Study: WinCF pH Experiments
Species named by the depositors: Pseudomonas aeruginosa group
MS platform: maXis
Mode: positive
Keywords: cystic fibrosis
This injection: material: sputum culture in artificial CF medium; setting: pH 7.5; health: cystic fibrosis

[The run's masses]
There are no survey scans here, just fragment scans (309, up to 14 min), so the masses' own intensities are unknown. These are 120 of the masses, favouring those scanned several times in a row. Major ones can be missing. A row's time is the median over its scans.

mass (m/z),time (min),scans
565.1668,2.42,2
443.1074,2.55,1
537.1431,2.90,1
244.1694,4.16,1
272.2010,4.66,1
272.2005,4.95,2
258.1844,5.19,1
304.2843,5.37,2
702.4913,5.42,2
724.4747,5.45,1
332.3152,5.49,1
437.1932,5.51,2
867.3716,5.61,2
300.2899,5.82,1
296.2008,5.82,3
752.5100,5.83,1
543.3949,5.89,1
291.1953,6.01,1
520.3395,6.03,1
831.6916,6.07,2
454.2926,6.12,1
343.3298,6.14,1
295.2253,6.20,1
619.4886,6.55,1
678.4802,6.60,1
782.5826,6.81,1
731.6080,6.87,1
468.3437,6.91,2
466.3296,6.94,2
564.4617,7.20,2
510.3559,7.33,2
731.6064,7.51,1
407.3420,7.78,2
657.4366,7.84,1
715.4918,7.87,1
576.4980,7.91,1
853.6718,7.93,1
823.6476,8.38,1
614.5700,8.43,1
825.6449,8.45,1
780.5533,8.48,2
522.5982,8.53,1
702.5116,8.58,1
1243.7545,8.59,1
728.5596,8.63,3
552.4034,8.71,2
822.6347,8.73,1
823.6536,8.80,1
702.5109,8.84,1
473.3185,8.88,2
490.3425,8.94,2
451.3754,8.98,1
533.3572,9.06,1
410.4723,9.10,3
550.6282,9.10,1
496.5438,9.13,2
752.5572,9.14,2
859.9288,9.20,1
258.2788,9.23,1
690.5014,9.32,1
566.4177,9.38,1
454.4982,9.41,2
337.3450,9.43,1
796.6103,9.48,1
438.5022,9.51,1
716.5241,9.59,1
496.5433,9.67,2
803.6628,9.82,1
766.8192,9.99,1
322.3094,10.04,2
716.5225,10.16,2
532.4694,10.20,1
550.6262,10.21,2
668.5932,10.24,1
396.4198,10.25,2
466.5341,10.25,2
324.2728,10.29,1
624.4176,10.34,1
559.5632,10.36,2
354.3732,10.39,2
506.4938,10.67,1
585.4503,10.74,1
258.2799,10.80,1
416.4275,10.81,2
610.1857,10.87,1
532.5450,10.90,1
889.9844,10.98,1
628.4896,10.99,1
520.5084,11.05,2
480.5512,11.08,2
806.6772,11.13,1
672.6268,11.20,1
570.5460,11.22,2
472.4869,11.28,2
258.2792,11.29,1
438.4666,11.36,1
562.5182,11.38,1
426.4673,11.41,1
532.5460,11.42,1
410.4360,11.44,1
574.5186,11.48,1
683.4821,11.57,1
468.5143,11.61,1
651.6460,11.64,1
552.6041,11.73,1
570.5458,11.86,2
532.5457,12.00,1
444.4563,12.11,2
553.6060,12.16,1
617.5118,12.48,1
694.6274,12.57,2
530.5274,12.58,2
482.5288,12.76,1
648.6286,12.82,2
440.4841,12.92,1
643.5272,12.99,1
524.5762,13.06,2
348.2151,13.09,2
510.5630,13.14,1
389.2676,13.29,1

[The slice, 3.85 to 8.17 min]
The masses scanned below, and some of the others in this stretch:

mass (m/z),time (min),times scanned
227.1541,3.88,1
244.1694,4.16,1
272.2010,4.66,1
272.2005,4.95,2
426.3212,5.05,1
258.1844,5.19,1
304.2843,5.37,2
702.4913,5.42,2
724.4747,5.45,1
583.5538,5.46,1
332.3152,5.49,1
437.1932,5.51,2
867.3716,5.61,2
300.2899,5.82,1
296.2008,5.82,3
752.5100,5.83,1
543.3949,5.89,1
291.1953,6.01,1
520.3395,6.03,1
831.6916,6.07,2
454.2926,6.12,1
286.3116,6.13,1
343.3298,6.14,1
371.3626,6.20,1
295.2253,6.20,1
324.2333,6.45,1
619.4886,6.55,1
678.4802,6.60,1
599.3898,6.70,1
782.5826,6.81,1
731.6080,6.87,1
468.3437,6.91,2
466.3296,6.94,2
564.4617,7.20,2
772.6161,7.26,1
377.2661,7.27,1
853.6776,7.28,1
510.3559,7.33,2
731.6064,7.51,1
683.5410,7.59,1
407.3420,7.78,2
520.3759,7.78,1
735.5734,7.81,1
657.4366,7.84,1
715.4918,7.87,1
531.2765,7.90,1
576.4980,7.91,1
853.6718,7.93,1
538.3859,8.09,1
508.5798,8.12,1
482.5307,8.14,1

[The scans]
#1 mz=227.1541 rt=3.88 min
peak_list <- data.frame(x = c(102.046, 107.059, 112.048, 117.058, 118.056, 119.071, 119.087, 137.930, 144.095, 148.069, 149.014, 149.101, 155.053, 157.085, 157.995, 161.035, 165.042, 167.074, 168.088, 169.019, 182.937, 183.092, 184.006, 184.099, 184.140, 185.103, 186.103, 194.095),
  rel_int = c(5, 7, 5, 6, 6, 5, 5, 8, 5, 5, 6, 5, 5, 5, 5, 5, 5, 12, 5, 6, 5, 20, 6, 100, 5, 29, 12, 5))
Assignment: Tentatively N-Isopropyl-N-phenyl-p-phenylenediamine, CC(C)Nc1ccc(Nc2ccccc2)cc1 (C15H18N2, [M+H]+). Confidence 0.62.
Annotated peaks:
  184.099 C12H12N2+•
  183.092 C12H11N2+ loss of C3H8
  167.074 C12H9N+•
  107.059 C6H7N2+
Structure candidates for C15H18N2 [M+H]+, most likely first:
  0.62 N-Isopropyl-N-phenyl-p-phenylenediamine, CC(C)Nc1ccc(Nc2ccccc2)cc1
  0.05 4-N-phenyl-4-N-propan-2-ylbenzene-1,4-diamine, CC(C)N(c1ccccc1)c1ccc(N)cc1
  0.33 not listed

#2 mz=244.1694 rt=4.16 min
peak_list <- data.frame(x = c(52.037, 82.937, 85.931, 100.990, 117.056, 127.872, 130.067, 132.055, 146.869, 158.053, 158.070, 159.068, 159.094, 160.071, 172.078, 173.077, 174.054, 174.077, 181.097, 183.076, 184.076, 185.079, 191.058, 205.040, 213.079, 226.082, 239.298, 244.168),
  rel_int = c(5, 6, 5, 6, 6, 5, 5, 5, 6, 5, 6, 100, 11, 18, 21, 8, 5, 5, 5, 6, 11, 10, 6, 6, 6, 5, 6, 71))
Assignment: C16H22NO+; most likely C16H21NO as [M+H]+. No structure assigned. Confidence 0.78. Likely class: Quinolines and derivatives.
Annotated peaks:
  244.168 C16H22NO+ precursor
  159.068 C10H9NO+•

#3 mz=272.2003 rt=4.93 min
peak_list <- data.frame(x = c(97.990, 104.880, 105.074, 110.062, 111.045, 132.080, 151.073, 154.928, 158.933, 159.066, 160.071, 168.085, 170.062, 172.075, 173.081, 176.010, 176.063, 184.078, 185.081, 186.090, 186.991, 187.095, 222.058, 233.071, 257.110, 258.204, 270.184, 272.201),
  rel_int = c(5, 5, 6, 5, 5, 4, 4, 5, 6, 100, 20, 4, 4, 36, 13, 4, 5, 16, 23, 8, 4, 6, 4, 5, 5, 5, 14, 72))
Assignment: The ion is C18H26NO+. A better scan would help confirm this.

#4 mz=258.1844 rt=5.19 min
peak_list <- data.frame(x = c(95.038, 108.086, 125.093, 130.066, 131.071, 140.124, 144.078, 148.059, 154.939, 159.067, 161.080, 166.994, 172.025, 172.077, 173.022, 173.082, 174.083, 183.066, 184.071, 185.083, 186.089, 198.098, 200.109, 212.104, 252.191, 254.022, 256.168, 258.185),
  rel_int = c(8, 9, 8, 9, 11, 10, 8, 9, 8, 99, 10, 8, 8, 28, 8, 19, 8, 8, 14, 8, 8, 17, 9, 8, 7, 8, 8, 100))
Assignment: C17H24NO+; most likely C17H23NO as [M+H]+. No structure assigned. A better scan would help confirm this. Confidence 0.87.
Annotated peaks:
  258.185 C17H24NO+ precursor
  159.067 C10H9NO+•

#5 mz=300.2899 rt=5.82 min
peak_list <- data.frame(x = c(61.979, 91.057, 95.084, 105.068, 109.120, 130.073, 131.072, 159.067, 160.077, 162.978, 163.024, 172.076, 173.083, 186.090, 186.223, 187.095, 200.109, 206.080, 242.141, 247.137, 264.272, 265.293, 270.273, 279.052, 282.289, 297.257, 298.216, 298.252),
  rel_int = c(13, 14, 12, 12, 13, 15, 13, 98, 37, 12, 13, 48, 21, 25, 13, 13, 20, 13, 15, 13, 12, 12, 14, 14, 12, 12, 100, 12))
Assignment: Best ion formula, uncertain: C18H38NO2+. Some main peaks are unassigned, so the spectrum may be mixed.

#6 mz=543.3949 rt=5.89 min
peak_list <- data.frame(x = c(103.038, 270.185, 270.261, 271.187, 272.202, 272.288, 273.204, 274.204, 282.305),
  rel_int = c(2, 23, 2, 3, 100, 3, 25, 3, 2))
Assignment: Best ion formula, uncertain: C36H51N2O2+. The call may need more than this one scan. Confidence 0.59.
Annotated peaks:
  272.202 C18H26NO+
  270.185 C18H24NO+

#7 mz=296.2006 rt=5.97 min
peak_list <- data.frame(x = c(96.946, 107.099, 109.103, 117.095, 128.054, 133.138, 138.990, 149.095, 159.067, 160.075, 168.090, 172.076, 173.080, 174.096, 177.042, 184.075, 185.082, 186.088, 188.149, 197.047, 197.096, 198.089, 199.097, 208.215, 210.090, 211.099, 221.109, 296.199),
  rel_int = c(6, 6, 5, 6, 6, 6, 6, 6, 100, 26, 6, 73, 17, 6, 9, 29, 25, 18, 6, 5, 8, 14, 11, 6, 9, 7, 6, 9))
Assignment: The ion is C20H26NO+. A better scan would help confirm this. Confidence 0.97.
Annotated peaks:
  296.199 C20H26NO+ precursor
  210.090 C14H12NO+ loss of C6H14
  197.096 C14H13O+ loss of C6H13N
  184.075 C12H10NO+
  172.076 C11H10NO+
  160.075 C10H10NO+
  159.067 C10H9NO+•
  149.095 C10H13O+

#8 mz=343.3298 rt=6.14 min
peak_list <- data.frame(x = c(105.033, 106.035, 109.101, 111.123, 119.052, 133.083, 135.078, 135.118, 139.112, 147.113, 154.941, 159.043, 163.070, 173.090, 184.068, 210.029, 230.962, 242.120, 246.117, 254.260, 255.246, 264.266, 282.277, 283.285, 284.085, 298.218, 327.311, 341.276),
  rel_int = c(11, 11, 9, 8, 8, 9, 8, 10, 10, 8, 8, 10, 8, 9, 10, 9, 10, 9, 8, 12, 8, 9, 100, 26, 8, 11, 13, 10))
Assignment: Fragments with one fitting formula: 135.118 C10H15+, 109.101 C8H13+. Ranked ion formulas (unconfirmed): C20H43N2O2+ 0.36. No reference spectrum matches.

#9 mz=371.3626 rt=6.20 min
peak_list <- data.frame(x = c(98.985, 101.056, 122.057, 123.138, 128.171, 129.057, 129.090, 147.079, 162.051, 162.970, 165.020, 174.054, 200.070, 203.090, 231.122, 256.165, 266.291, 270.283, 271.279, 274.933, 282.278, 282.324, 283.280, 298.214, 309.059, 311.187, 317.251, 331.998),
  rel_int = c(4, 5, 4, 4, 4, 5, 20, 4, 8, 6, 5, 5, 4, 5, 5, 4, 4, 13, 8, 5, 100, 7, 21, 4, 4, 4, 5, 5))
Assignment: Best ion formula, uncertain: C22H47N2O2+. Confidence 0.54.
Annotated peaks:
  282.278 C18H36NO+ loss of C4H11NO
  129.090 C7H13O2+

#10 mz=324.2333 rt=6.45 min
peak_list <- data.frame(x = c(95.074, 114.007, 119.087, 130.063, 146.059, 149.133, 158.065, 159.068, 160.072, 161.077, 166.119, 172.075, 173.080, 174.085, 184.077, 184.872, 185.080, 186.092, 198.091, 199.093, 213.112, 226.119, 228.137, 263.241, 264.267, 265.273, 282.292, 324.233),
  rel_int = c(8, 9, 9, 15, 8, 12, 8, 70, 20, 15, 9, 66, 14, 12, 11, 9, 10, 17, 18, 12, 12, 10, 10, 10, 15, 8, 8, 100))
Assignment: Best ion formula, uncertain: C22H30NO+. A better scan would help confirm this.

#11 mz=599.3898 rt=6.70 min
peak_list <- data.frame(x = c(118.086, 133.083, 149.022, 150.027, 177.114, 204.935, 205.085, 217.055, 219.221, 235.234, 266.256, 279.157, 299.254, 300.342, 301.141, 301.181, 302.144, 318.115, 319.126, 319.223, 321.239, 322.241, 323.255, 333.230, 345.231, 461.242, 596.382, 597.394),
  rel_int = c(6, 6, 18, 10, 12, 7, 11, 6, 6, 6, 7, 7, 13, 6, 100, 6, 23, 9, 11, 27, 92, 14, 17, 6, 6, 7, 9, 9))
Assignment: Fragments with one fitting formula: 118.086 C5H12NO2+. No confident formula. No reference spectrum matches.

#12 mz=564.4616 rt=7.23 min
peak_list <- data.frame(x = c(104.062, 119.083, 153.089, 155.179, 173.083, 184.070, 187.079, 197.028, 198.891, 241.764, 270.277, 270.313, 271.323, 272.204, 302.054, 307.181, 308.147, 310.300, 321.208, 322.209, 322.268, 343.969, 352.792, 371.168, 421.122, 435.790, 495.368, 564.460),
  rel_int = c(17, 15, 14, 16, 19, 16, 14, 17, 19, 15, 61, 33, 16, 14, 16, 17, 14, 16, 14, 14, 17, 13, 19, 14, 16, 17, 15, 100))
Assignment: Fragments with one fitting formula: 155.179 C11H23+. No confident formula. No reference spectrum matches.

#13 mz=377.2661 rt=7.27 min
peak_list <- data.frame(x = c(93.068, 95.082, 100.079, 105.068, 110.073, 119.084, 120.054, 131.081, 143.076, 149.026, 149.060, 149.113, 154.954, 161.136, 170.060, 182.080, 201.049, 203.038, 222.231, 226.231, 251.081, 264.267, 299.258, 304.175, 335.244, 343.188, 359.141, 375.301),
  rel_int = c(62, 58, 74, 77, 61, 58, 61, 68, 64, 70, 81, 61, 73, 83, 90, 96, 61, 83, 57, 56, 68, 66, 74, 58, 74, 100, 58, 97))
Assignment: Best ion formula, uncertain: C23H37O4+. A better scan would help confirm this. Some main peaks are unassigned, so the spectrum may be mixed.

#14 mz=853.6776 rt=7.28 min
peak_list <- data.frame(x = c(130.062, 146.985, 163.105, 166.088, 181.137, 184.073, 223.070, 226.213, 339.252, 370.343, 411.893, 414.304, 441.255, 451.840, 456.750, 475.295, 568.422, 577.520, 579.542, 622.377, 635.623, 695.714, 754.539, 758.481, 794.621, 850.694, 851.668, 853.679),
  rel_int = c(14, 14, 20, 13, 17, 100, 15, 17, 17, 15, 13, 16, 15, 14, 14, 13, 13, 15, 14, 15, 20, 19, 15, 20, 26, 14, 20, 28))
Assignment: Best ion formula, uncertain: C47H95N2NaO7P+. This ion alone may not settle the call. Confidence 0.76.
Annotated peaks:
  853.679 C47H95N2NaO7P+ precursor
  695.714 C46H92N2Na+
  475.295 C23H44N2O6P+
  370.343 C24H45NNa+
  146.985 C4H4O4P+

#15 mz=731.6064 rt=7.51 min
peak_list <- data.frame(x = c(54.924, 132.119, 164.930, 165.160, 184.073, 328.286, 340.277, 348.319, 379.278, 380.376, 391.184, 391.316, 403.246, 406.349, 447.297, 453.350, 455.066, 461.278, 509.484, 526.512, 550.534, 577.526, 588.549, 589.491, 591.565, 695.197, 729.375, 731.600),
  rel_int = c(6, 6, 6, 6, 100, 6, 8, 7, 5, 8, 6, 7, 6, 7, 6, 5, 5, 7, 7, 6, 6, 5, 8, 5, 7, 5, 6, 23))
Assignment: SM 36:1;O2, C41H83N2O6P, [M+H]+; sphingomyelin by its class-specific fragments.
Annotated peaks:
  731.600 C41H84N2O6P+ precursor
  589.491 C34H70O5P+
  588.549 C35H75NO3P+
  550.534 C39H68N+
  447.297 C22H44N2O5P+
  328.286 C19H38NO3+
  184.073 C5H15NO4P+

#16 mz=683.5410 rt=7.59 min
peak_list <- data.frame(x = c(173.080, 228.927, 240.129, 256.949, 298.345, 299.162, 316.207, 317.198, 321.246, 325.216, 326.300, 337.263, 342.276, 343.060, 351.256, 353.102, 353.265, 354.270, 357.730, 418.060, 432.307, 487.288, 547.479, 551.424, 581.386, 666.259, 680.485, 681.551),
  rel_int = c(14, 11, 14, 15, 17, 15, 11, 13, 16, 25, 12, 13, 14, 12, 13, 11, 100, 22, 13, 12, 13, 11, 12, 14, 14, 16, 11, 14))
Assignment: Best ion formula, uncertain: C38H76NaO8+. A better scan would help confirm this. Some main peaks are unassigned, so the spectrum may be mixed.

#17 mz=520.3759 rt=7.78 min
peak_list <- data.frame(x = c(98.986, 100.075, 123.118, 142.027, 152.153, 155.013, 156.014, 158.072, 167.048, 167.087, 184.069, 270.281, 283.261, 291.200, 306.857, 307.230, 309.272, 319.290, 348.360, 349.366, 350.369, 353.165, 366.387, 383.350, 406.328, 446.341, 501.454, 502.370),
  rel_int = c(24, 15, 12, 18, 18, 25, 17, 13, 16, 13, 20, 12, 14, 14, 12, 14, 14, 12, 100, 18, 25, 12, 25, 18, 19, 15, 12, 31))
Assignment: Best ion formula, uncertain: C27H55NO6P+. A better scan would help confirm this.

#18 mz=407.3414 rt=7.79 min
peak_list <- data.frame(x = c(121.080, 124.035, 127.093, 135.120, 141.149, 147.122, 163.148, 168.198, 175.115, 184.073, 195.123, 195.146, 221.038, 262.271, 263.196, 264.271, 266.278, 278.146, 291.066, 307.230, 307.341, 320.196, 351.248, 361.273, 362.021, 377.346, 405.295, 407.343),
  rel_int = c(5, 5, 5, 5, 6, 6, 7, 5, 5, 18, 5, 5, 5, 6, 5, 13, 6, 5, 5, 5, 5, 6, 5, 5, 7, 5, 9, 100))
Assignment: Fragments with one fitting formula: 163.148 C12H19+. No confident formula. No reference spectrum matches.

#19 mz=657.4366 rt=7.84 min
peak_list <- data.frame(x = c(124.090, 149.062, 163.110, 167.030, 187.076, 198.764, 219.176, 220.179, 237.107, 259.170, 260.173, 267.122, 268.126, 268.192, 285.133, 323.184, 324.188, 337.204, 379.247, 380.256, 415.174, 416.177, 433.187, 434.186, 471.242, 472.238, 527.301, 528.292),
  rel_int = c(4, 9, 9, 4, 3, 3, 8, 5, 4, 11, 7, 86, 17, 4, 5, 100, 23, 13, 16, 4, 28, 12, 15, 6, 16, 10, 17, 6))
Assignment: Tentatively CC(C)(C)c1cc(CCC(=O)OCC(CO)(CO)COC(=O)CCc2cc(C(C)(C)C)c(O)c(C(C)(C)C)c2)cc(C(C)(C)C)c1O or a related isomer (C39H60O8, [M+H]+). Confidence 0.52.
Annotated peaks:
  527.301 C31H43O7+
  433.187 C23H29O8+
  415.174 C23H27O7+
  379.247 C22H35O5+
  323.184 C18H27O5+
  285.133 C14H21O6+
  267.122 C14H19O5+
  259.170 C17H23O2+
Structure candidates for C39H60O8 [M+H]+, most likely first:
  0.37 CC(C)(C)c1cc(CCC(=O)OCC(CO)(CO)COC(=O)CCc2cc(C(C)(C)C)c(O)c(C(C)(C)C)c2)cc(C(C)(C)C)c1O
  0.07 CC(C)(C)c1cc(CCC(=O)OCC(C)(COC(=O)CCc2cc(C(C)(C)C)c(O)c(C(C)(C)C)c2)C(O)O)cc(C(C)(C)C)c1O
  0.56 not listed

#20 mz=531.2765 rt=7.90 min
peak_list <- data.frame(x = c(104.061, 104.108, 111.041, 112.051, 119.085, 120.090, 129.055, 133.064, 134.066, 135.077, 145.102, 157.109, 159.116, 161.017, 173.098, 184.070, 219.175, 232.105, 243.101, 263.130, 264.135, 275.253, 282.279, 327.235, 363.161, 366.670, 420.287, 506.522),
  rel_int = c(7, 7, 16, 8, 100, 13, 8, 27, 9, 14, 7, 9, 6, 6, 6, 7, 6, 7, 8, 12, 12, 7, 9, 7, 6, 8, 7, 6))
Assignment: Fragments with one fitting formula: 159.116 C12H15+, 145.102 C11H13+, 129.055 C6H9O3+, 119.085 C9H11+. No confident formula. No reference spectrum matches.

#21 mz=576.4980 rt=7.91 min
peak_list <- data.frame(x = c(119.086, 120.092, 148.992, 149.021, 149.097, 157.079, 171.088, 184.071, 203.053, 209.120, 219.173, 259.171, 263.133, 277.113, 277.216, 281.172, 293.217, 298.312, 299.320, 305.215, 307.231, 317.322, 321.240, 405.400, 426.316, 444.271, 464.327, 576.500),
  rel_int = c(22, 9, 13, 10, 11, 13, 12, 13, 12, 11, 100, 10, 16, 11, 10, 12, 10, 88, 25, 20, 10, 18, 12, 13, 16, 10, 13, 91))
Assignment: Best ion formula, uncertain: C36H66NO4+. Confidence 0.54.
Annotated peaks:
  576.500 C36H66NO4+ precursor
  317.322 C23H41+
  298.312 C19H40NO+
  277.216 C18H29O2+
  219.173 C15H23O+
  209.120 C15H15N+•
  149.097 C10H13O+
  119.086 C9H11+

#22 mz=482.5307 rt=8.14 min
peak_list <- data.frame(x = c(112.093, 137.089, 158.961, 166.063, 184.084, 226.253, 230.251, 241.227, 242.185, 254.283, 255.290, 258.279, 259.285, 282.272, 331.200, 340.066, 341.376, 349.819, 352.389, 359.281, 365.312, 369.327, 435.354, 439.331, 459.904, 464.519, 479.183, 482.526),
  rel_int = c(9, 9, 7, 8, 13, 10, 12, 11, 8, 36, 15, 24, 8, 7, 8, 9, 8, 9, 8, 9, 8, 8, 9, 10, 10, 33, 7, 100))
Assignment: Losses from the precursor: H2O to 464.519. Ranked ion formulas (unconfirmed): C32H68NO+ 0.73. The first would be C32H67NO as [M+H]+. If C32H68NO+: fragments: 464.519 C32H66N+, 341.376 C23H49O+, 258.279 C16H36NO+, 254.283 C17H36N+, 226.253 C15H32N+. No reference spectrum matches.

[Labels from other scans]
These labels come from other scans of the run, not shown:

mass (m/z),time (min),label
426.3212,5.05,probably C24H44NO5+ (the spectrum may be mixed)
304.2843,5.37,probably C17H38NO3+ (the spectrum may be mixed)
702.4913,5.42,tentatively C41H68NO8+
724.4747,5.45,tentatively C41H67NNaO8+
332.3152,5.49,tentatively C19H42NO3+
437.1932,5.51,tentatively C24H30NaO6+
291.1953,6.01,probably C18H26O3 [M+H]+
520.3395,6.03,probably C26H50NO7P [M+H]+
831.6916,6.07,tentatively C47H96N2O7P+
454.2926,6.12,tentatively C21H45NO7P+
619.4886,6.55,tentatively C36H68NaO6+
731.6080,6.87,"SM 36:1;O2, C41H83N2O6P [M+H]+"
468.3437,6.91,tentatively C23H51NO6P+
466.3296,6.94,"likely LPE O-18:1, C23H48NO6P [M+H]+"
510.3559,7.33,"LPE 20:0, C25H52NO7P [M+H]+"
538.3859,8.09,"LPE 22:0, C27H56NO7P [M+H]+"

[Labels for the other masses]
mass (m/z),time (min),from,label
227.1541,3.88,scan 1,"tentatively N-Isopropyl-N-phenyl-p-phenylenediamine, C15H18N2 [M+H]+, usually a lab contaminant"
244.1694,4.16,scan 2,probably C16H21NO [M+H]+
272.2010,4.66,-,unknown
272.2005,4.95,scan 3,probably C18H26NO+
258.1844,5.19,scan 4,probably C17H23NO [M+H]+
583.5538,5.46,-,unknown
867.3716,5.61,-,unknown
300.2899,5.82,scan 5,tentatively C18H38NO2+ (the spectrum may be mixed)
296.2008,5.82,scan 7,probably C20H26NO+
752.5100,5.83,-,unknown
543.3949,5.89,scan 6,tentatively C36H51N2O2+
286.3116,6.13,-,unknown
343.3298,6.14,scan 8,unknown
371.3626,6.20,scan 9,tentatively C22H47N2O2+
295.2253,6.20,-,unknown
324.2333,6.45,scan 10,tentatively C22H30NO+
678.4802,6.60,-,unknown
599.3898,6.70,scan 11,unknown
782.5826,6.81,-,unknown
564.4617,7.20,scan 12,unknown
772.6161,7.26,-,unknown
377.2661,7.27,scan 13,tentatively C23H37O4+ (the spectrum may be mixed)
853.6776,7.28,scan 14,tentatively C47H95N2NaO7P+
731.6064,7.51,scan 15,"SM 36:1;O2, C41H83N2O6P [M+H]+"
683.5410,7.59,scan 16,tentatively C38H76NaO8+ (the spectrum may be mixed)
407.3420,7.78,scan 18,unknown
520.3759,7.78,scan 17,tentatively C27H55NO6P+
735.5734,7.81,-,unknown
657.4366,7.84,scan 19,"tentatively CC(C)(C)c1cc(CCC(=O)OCC(CO)(CO)COC(=O)CCc2cc(C(C)(C)C)c(O)c(C(C)(C)C)c2)cc(C(C)(C)C)c1O or an isomer, C39H60O8 [M+H]+, usually a lab contaminant"
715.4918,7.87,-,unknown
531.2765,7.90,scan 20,unknown
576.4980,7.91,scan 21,tentatively C36H66NO4+
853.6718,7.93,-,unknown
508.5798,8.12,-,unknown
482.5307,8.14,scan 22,unknown